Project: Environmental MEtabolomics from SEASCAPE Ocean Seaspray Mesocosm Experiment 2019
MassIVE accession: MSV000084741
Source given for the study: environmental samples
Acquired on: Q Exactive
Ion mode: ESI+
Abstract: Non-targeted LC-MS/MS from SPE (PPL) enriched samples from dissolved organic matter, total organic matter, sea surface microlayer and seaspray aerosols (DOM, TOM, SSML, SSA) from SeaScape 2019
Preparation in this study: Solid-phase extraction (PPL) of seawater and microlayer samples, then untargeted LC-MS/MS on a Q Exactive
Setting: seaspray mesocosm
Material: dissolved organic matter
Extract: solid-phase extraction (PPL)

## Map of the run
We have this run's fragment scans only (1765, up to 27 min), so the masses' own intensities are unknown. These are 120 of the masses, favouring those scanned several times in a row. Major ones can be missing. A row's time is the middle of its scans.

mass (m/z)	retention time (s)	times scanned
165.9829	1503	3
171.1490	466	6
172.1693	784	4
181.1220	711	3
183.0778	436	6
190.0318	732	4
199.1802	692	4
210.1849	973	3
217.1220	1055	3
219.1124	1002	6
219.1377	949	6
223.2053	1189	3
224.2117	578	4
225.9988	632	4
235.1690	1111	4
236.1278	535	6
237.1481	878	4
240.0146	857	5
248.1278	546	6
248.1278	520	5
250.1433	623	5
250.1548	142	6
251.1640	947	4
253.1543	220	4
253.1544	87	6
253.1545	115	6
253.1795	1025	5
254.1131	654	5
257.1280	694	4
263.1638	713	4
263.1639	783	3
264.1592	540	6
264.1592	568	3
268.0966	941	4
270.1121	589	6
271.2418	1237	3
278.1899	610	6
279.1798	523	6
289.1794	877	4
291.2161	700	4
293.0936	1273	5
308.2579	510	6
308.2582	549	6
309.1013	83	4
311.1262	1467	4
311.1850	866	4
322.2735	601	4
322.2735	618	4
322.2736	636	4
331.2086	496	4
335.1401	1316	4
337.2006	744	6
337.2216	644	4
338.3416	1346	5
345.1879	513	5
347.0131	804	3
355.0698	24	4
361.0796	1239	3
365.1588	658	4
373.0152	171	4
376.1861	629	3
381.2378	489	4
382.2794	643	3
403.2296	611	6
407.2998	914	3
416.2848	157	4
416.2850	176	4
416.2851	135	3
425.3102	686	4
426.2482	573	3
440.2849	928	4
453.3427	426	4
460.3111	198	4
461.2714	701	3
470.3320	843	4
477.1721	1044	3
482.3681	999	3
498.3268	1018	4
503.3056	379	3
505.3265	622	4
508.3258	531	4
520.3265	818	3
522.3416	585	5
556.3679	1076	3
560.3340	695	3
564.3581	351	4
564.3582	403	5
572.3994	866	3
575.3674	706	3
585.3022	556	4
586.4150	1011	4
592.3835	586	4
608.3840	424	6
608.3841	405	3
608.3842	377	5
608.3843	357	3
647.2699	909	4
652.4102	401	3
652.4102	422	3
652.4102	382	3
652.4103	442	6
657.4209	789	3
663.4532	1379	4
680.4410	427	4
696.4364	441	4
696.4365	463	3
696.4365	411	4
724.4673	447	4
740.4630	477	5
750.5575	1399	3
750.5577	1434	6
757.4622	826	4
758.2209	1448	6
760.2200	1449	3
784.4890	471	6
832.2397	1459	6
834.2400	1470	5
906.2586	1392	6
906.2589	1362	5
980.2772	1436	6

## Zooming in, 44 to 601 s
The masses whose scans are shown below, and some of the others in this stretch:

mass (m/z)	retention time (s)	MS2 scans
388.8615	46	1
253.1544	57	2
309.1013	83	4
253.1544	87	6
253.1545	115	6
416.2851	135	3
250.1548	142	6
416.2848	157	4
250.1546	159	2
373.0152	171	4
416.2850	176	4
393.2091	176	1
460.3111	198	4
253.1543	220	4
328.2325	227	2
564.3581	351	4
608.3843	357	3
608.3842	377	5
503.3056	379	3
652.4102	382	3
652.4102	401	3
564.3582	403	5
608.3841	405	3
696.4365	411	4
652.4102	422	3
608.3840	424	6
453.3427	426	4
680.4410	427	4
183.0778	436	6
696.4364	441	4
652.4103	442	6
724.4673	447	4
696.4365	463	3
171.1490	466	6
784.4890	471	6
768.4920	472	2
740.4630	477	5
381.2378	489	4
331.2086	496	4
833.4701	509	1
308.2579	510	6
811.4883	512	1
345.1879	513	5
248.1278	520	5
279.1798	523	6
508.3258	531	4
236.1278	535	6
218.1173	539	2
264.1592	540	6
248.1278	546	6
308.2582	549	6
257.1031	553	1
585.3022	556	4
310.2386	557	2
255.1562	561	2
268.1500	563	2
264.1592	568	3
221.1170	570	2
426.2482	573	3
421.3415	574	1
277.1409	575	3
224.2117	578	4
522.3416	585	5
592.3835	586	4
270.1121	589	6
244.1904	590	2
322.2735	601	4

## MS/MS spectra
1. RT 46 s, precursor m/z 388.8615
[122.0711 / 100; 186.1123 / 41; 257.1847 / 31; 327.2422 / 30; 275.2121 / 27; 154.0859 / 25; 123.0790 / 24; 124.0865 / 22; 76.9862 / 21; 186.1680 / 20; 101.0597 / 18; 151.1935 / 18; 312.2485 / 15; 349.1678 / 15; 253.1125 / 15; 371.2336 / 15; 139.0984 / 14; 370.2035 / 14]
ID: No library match. No formula scored well. Low-mass fragments fit 154.0859 C8H12NO2+, 124.0865 C6H10N3+, 122.0711 C6H8N3+, 101.0597 C5H9O2+.

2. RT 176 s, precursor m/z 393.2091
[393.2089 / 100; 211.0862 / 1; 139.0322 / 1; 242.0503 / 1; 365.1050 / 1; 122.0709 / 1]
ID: Ion formula probably C16H34NaO9+. Another ion of the same compound would help confirm this.

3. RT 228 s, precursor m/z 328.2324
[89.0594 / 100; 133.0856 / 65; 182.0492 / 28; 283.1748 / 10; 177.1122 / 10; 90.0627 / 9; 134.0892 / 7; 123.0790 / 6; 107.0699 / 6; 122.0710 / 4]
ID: C14H34NO7+; most likely C14H30O7 as [M+NH4]+. No structure assigned. Estimated probability 0.77.
Possible structures for C14H30O7 [M+NH4]+ (probability): CCOCCOCCOCCOCCOCCOCCO: 0.14; CCC(O)COCCOCCOCCOCCOCCO: 0.04; none of these: 0.82
Peak assignments: m/z 89.0594 C4H9O2+; m/z 107.0699 C4H11O3+; m/z 133.0856 C6H13O3+; m/z 177.1122 C8H17O4+; m/z 283.1748 C12H27O7+ loss of C2H7N

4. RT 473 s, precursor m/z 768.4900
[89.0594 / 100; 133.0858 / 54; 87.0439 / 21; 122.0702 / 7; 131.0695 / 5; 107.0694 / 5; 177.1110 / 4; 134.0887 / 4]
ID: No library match. No formula scored well. Low-mass fragments fit 133.0858 C6H13O3+, 131.0695 C6H11O3+, 89.0594 C4H9O2+, 87.0439 C4H7O2+.

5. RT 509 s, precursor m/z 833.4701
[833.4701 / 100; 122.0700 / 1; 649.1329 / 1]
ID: [M+Na]+ of C36H74O19; best candidate, uncertain: OCCOCCOCCOCCOCCOCCOCCOCCOCCOCCOCCOCCOCCOCCOCCOCCOCCOCCO. Estimated probability 0.64. Class: Organooxygen compounds. Another ion of the same compound would help confirm this.

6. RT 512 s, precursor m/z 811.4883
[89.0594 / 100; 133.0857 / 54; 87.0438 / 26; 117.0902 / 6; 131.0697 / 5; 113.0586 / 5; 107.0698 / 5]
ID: Elutes with scan 5, and together they fit one molecule, C36H74O19, as [M+Na]+ there and [M+H]+ here. So this ion is probably C36H75O19+.
Peak assignments: m/z 87.0438 C4H7O2+; m/z 89.0594 C4H9O2+; m/z 107.0698 C4H11O3+; m/z 113.0586 C6H9O2+; m/z 117.0902 C6H13O2+; m/z 131.0697 C6H11O3+; m/z 133.0857 C6H13O3+

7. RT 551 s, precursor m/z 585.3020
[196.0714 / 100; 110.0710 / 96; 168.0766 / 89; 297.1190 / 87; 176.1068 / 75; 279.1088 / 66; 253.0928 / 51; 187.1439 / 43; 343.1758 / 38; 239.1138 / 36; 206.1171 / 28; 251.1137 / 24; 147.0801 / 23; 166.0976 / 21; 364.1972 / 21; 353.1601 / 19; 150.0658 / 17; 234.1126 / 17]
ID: C29H41N6O7+; most likely C29H40N6O7 as [M+H]+. No structure assigned. Estimated probability 0.85. Class: Peptidomimetics.
Peak assignments: m/z 110.0710 C5H8N3+; m/z 147.0801 C10H11O+; m/z 150.0658 C7H8N3O+; m/z 166.0976 C8H12N3O+; m/z 168.0766 C7H10N3O2+; m/z 176.1068 C11H14NO+; m/z 187.1439 C9H19N2O2+; m/z 196.0714 C8H10N3O3+; m/z 206.1171 C12H16NO2+; m/z 234.1126 C13H16NO3+; m/z 239.1138 C10H15N4O3+; m/z 251.1137 C11H15N4O3+; m/z 253.0928 C10H13N4O4+; m/z 279.1088 C12H15N4O4+; m/z 297.1190 C12H17N4O5+; m/z 343.1758 C18H23N4O3+; m/z 353.1601 C19H21N4O3+; m/z 364.1972 C17H26N5O4+

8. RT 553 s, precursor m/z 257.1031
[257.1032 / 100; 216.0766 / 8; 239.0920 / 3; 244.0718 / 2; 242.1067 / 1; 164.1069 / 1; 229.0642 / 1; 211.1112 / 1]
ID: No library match. Formula candidates: C13H13N4O2+, score 0.91. The first would be C13H12N4O2 as [M+H]+. Assuming C13H13N4O2+: fragments: 239.0920 C13H11N4O+, 216.0766 C11H10N3O2+. Neutral losses: H2O to 239.0920.

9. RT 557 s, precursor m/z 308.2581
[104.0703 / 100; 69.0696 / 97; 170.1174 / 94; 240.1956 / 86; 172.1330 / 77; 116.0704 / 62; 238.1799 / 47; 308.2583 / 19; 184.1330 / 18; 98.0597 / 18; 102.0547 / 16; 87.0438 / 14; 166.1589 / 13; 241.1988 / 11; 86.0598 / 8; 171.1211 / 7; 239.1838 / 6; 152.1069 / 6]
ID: The ion is C19H34NO2+. Estimated probability 1.00.
Peak assignments: m/z 69.0696 C5H9+; m/z 86.0598 C4H8NO+; m/z 87.0438 C4H7O2+; m/z 98.0597 C5H8NO+; m/z 102.0547 C4H8NO2+; m/z 104.0703 C4H10NO2+; m/z 116.0704 C5H10NO2+; m/z 152.1069 C9H14NO+; m/z 166.1589 C11H20N+; m/z 170.1174 C9H16NO2+; m/z 172.1330 C9H18NO2+; m/z 184.1330 C10H18NO2+; m/z 238.1799 C14H24NO2+ loss of C5H10; m/z 240.1956 C14H26NO2+ loss of C5H8; m/z 308.2583 precursor

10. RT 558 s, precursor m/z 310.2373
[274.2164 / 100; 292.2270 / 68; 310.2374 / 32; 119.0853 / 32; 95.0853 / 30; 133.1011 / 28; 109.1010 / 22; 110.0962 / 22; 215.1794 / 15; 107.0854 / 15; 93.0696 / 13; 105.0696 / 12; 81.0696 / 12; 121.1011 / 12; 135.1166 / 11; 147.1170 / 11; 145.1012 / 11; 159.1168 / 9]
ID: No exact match. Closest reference: FA 18:2;O3 ([M+H-H2O]+ 311.2217), shifted by -0.9840 (+HN -O). That gives C18H32NO3+. Most simply O replaced by NH (such as acid to amide), position undetermined. The link is tentative.
Peak assignments: m/z 81.0696 C6H9+; m/z 93.0696 C7H9+; m/z 95.0853 C7H11+; m/z 105.0696 C8H9+; m/z 107.0854 C8H11+; m/z 109.1010 C8H13+; m/z 110.0962 C7H12N+; m/z 119.0853 C9H11+; m/z 121.1011 C9H13+; m/z 133.1011 C10H13+; m/z 135.1166 C10H15+; m/z 145.1012 C11H13+; m/z 147.1170 C11H15+; m/z 159.1168 C12H15+; m/z 274.2164 C18H28NO+ loss of 2 H2O; m/z 292.2270 C18H30NO2+ loss of H2O; m/z 310.2374 precursor

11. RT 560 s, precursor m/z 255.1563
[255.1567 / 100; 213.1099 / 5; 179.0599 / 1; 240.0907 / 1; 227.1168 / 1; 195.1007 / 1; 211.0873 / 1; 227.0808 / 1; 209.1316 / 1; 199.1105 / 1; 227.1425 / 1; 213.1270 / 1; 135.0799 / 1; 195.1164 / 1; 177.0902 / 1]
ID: Ion formula probably C12H24NaO4+.

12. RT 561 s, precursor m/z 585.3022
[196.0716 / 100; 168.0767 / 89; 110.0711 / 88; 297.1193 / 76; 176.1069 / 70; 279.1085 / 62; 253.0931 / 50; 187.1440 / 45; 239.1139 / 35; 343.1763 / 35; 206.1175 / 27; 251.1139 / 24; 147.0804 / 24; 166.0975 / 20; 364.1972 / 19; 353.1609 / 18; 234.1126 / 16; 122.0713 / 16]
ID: C29H41N6O7+; most likely C29H40N6O7 as [M+H]+. No structure assigned. Estimated probability 0.85. Class: Peptidomimetics.
Peak assignments: m/z 110.0711 C5H8N3+; m/z 122.0713 C6H8N3+; m/z 147.0804 C10H11O+; m/z 166.0975 C8H12N3O+; m/z 168.0767 C7H10N3O2+; m/z 176.1069 C11H14NO+; m/z 187.1440 C9H19N2O2+; m/z 196.0716 C8H10N3O3+; m/z 206.1175 C12H16NO2+; m/z 234.1126 C13H16NO3+; m/z 239.1139 C10H15N4O3+; m/z 251.1139 C11H15N4O3+; m/z 253.0931 C10H13N4O4+; m/z 279.1085 C12H15N4O4+; m/z 297.1193 C12H17N4O5+; m/z 343.1763 C18H23N4O3+; m/z 353.1609 C19H21N4O3+; m/z 364.1972 C17H26N5O4+

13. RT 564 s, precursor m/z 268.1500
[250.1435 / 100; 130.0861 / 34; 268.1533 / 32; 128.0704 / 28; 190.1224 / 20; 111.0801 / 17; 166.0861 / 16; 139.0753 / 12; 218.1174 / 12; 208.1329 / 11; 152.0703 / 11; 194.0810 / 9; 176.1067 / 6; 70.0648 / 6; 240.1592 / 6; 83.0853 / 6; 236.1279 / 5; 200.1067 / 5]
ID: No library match. No formula scored well. Low-mass fragments fit 130.0861 C6H12NO2+, 128.0704 C6H10NO2+, 111.0801 C7H11O+, 83.0853 C6H11+, 70.0648 C4H8N+.

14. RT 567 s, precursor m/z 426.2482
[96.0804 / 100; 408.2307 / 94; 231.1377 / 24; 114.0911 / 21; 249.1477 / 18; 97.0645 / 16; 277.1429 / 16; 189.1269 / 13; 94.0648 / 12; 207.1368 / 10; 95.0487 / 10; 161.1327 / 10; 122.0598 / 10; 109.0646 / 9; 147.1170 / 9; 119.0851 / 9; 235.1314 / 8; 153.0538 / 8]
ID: C22H36NO7+; most likely C22H35NO7 as [M+H]+. No structure assigned. Estimated probability 0.75.
Peak assignments: m/z 94.0648 C6H8N+; m/z 95.0487 C6H7O+; m/z 96.0804 C6H10N+; m/z 97.0645 C6H9O+; m/z 109.0646 C7H9O+; m/z 114.0911 C6H12NO+; m/z 119.0851 C9H11+; m/z 122.0598 C7H8NO+; m/z 147.1170 C11H15+; m/z 153.0538 C8H9O3+; m/z 161.1327 C12H17+; m/z 189.1269 C13H17O+; m/z 207.1368 C13H19O2+; m/z 231.1377 C15H19O2+; m/z 235.1314 C14H19O3+; m/z 249.1477 C15H21O3+; m/z 277.1429 C16H21O4+

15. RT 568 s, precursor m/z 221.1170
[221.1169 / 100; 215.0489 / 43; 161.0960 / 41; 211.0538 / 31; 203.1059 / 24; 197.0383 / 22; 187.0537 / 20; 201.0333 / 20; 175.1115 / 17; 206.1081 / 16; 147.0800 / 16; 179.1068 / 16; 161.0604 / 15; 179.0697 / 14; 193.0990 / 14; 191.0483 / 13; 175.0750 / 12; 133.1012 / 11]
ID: Ion formula probably C13H17O3+.

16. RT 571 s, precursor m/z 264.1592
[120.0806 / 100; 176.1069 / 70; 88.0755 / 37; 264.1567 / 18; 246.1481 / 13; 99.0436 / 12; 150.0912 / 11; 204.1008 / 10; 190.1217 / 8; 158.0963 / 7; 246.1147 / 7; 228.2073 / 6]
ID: The ion is C15H22NO3+. Estimated probability 1.00. Class: Benzene and substituted derivatives.
Peak assignments: m/z 88.0755 C4H10NO+; m/z 99.0436 C5H7O2+; m/z 120.0806 C8H10N+; m/z 150.0912 C9H12NO+; m/z 158.0963 C11H12N+; m/z 176.1069 C11H14NO+ loss of C4H8O2; m/z 190.1217 C12H16NO+ loss of C3H6O2; m/z 204.1008 C12H14NO2+ loss of C3H8O; m/z 246.1481 C15H20NO2+ loss of H2O; m/z 264.1567 precursor

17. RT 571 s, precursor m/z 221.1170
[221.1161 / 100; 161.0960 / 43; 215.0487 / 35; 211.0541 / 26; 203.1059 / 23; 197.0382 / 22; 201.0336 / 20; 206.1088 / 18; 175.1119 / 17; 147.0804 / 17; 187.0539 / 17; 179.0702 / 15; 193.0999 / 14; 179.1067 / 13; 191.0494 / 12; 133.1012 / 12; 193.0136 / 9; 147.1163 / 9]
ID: Ion formula probably C13H17O3+.

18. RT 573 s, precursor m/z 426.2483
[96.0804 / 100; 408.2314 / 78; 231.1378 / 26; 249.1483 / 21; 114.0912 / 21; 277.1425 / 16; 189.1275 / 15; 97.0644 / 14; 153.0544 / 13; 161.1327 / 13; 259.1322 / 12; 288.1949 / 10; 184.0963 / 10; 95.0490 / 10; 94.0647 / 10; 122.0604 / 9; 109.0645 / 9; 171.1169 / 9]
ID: C22H36NO7+; most likely C22H35NO7 as [M+H]+. No structure assigned. Estimated probability 0.75.
Peak assignments: m/z 94.0647 C6H8N+; m/z 95.0490 C6H7O+; m/z 96.0804 C6H10N+; m/z 97.0644 C6H9O+; m/z 109.0645 C7H9O+; m/z 114.0912 C6H12NO+; m/z 122.0604 C7H8NO+; m/z 153.0544 C8H9O3+; m/z 161.1327 C12H17+; m/z 171.1169 C13H15+; m/z 184.0963 C9H14NO3+; m/z 189.1275 C13H17O+; m/z 231.1378 C15H19O2+; m/z 249.1483 C15H21O3+; m/z 277.1425 C16H21O4+; m/z 288.1949 C18H26NO2+

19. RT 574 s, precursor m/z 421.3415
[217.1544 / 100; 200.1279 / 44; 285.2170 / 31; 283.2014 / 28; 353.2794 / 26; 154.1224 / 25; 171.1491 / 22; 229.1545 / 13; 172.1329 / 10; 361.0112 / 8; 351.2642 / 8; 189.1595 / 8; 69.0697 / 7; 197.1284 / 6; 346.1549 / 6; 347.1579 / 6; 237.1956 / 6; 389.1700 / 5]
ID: Ion formula probably C25H45N2O3+. Estimated probability 0.81.
Peak assignments: m/z 69.0697 C5H9+; m/z 154.1224 C9H16NO+; m/z 171.1491 C9H19N2O+; m/z 172.1329 C9H18NO2+; m/z 189.1595 C9H21N2O2+; m/z 197.1284 C10H17N2O2+; m/z 200.1279 C10H18NO3+; m/z 217.1544 C10H21N2O3+; m/z 229.1545 C11H21N2O3+; m/z 237.1956 C14H25N2O+; m/z 283.2014 C15H27N2O3+; m/z 285.2170 C15H29N2O3+; m/z 351.2642 C20H35N2O3+ loss of C5H10; m/z 353.2794 C20H37N2O3+ loss of C5H8

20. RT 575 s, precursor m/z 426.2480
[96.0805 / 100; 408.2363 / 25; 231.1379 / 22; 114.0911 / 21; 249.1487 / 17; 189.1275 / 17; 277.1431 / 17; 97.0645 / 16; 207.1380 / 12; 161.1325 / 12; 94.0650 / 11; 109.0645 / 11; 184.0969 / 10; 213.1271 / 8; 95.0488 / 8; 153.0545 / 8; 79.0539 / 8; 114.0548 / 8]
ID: The ion is C22H36NO7+. Estimated probability 0.93.
Peak assignments: m/z 79.0539 C6H7+; m/z 94.0650 C6H8N+; m/z 95.0488 C6H7O+; m/z 96.0805 C6H10N+; m/z 97.0645 C6H9O+; m/z 109.0645 C7H9O+; m/z 114.0548 C5H8NO2+; m/z 114.0911 C6H12NO+; m/z 153.0545 C8H9O3+; m/z 161.1325 C12H17+; m/z 184.0969 C9H14NO3+; m/z 189.1275 C13H17O+; m/z 207.1380 C13H19O2+; m/z 213.1271 C15H17O+; m/z 231.1379 C15H19O2+; m/z 249.1487 C15H21O3+; m/z 277.1431 C16H21O4+; m/z 408.2363 C22H34NO6+ loss of H2O

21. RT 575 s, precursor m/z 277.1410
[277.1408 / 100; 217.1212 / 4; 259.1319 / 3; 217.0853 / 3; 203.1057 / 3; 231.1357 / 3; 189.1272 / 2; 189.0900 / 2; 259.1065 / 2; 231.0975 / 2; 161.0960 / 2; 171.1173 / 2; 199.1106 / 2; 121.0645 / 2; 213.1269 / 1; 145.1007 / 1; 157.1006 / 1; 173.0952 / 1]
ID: Ion formula probably C14H22NaO4+. This scan alone may not settle the call. Estimated probability 0.75.
Peak assignments: m/z 121.0645 C8H9O+; m/z 145.1007 C11H13+; m/z 157.1006 C12H13+; m/z 161.0960 C11H13O+; m/z 171.1173 C13H15+; m/z 173.0952 C12H13O+; m/z 189.0900 C12H13O2+; m/z 189.1272 C13H17O+; m/z 199.1106 C14H15O+; m/z 203.1057 C13H15O2+; m/z 217.1212 C14H17O2+; m/z 231.1357 C13H20NaO2+ loss of CH2O2; m/z 277.1408 precursor

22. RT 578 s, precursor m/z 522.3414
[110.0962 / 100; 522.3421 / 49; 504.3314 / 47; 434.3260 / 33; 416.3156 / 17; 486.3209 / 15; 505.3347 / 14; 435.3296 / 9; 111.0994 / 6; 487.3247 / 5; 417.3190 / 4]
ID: Ion formula probably C29H48NO7+. Estimated probability 0.70.
Peak assignments: m/z 110.0962 C7H12N+; m/z 416.3156 C26H42NO3+; m/z 434.3260 C26H44NO4+ loss of C3H4O3; m/z 486.3209 C29H44NO5+ loss of 2 H2O; m/z 504.3314 C29H46NO6+ loss of H2O; m/z 522.3421 precursor

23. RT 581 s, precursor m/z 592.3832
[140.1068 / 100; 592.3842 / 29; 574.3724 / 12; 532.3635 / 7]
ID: The ion is C33H54NO8+. Estimated probability 0.91.
Peak assignments: m/z 140.1068 C8H14NO+; m/z 532.3635 C31H50NO6+ loss of C2H4O2; m/z 574.3724 C33H52NO7+ loss of H2O; m/z 592.3842 precursor

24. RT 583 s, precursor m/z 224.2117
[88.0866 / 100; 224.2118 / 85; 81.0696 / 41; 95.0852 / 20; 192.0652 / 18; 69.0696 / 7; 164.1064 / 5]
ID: C13H26N3+; most likely C13H25N3 as [M+H]+. No structure assigned. Estimated probability 0.93.
Peak assignments: m/z 69.0696 C5H9+; m/z 81.0696 C6H9+; m/z 88.0866 C3H10N3+; m/z 95.0852 C7H11+; m/z 224.2118 precursor

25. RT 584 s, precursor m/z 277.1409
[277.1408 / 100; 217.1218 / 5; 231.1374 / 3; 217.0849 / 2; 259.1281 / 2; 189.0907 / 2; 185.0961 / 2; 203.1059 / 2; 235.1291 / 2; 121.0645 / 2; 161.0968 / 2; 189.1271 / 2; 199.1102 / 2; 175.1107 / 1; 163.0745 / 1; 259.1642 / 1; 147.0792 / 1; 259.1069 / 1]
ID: Ion formula probably C14H22NaO4+. This scan alone may not settle the call. Estimated probability 0.75.
Peak assignments: m/z 121.0645 C8H9O+; m/z 147.0792 C10H11O+; m/z 163.0745 C10H11O2+; m/z 175.1107 C12H15O+; m/z 185.0961 C13H13O+; m/z 189.0907 C12H13O2+; m/z 189.1271 C13H17O+; m/z 203.1059 C13H15O2+; m/z 217.1218 C14H17O2+; m/z 235.1291 C12H20NaO3+ loss of C2H2O; m/z 277.1408 precursor

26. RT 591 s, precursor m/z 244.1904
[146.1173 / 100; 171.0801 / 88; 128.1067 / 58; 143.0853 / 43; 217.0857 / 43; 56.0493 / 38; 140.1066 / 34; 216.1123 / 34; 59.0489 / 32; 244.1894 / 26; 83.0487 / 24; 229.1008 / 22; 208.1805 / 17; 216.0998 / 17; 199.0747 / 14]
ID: Ion formula probably C13H26NO3+. Estimated probability 0.68.
Possible structures for C13H25NO3 [M+H]+ (probability): CC(C)(O)CON1C(C)(C)CC(=O)CC1(C)C: 0.24; 7-(hexanoylamino)heptanoic acid, CCCCCC(=O)NCCCCCCC(=O)O: 0.14; none of these: 0.62
Peak assignments: m/z 56.0493 C3H6N+; m/z 59.0489 C3H7O+; m/z 83.0487 C5H7O+; m/z 128.1067 C7H14NO+; m/z 140.1066 C8H14NO+; m/z 146.1173 C7H16NO2+ loss of C6H10O; m/z 244.1894 precursor

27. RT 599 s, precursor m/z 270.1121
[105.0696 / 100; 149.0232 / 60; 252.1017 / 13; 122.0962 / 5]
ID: C16H16NO3+; most likely C16H15NO3 as [M+H]+. No structure assigned. Estimated probability 1.00. Class: Benzene and substituted derivatives.
Possible structures for C16H15NO3 [M+H]+ (probability): N-Phenethyl-phthalamic acid, O=C(O)c1ccccc1C(=O)NCCc1ccccc1: 0.48; none of these: 0.52
Peak assignments: m/z 105.0696 C8H9+; m/z 122.0962 C8H12N+; m/z 149.0232 C8H5O3+; m/z 252.1017 C16H14NO2+ loss of H2O

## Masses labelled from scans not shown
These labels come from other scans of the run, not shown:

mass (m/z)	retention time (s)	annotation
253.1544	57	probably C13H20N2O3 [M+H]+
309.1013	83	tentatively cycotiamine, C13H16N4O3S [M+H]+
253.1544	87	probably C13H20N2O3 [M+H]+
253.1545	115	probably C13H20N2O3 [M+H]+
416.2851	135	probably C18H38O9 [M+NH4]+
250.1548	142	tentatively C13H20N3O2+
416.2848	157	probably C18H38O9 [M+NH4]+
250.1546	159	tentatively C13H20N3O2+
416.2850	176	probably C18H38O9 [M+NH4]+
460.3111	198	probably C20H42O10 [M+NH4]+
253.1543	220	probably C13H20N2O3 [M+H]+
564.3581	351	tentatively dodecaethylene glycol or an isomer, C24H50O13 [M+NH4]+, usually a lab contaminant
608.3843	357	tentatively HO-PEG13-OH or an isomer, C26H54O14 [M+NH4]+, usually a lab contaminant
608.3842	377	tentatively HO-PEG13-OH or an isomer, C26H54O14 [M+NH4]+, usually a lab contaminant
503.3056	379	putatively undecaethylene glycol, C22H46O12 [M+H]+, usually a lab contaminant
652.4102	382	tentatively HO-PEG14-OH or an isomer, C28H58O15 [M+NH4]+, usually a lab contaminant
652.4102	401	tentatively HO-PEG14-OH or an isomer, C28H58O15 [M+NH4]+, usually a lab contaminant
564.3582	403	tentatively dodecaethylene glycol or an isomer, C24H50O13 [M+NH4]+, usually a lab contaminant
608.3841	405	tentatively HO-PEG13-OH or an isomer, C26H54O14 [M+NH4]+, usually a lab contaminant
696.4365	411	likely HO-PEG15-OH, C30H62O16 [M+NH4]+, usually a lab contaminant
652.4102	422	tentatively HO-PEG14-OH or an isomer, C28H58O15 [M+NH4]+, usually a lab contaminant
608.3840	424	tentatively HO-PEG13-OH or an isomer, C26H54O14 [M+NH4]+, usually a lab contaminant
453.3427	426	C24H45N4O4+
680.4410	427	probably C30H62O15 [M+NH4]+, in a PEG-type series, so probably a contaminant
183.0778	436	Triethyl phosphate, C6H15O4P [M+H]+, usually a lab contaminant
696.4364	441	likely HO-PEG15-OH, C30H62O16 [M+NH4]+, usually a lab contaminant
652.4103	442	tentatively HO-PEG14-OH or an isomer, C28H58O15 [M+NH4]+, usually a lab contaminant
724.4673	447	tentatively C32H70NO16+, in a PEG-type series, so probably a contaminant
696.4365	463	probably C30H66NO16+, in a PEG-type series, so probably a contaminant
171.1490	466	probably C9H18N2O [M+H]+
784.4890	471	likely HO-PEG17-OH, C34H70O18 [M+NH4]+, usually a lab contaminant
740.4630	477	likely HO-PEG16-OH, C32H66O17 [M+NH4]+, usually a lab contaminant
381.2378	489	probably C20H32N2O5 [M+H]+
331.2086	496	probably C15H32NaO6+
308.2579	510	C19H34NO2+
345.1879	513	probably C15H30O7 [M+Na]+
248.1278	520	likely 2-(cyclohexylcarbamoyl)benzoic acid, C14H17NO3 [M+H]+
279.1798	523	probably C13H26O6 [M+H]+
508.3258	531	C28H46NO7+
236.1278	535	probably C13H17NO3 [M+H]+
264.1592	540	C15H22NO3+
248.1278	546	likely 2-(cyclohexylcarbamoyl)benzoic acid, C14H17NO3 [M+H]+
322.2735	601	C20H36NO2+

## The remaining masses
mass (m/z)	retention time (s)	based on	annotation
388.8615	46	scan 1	unlabelled
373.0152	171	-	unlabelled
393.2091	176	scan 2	tentatively C16H34NaO9+
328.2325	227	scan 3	probably C14H30O7 [M+NH4]+
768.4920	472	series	likely an ethoxylated polymer, in a series 44.026 Da apart in neutral mass
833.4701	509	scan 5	tentatively OCCOCCOCCOCCOCCOCCOCCOCCOCCOCCOCCOCCOCCOCCOCCOCCOCCOCCO, C36H74O19 [M+Na]+, usually a lab contaminant
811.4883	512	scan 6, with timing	probably [M+H]+ of the molecule that gives 833.4701 (C36H74O19), usually a lab contaminant
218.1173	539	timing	probably [M+H-H2O]+ of the molecule that gives 236.1278 (C13H17NO3)
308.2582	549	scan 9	C19H34NO2+
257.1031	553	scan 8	unlabelled
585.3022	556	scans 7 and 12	probably C29H40N6O7 [M+H]+
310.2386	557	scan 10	C18H32NO3+
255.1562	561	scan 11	tentatively C12H24NaO4+
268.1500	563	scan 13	unlabelled
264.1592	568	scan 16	C15H22NO3+
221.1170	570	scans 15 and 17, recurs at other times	tentatively C13H17O3+ (perhaps background, or a peak's tail)
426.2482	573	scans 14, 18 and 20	probably C22H35NO7 [M+H]+
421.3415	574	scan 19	tentatively C25H45N2O3+
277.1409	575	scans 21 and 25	tentatively C14H22NaO4+
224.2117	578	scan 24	probably C13H25N3 [M+H]+
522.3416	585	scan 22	tentatively C29H48NO7+
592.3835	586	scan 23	C33H54NO8+
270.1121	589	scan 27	probably C16H15NO3 [M+H]+
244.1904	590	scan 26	tentatively C13H26NO3+

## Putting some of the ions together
- At 509 s, 2 masses probably come from one molecule, tentatively OCCOCCOCCOCCOCCOCCOCCOCCOCCOCCOCCOCCOCCOCCOCCOCCOCCOCCO (C36H74O19), usually a lab contaminant: 833.4701 [M+Na]+ and 811.4883 [M+H]+.
- At 535 s, 2 masses probably come from one molecule, C13H17NO3: 236.1278 [M+H]+ and 218.1173 [M+H-H2O]+.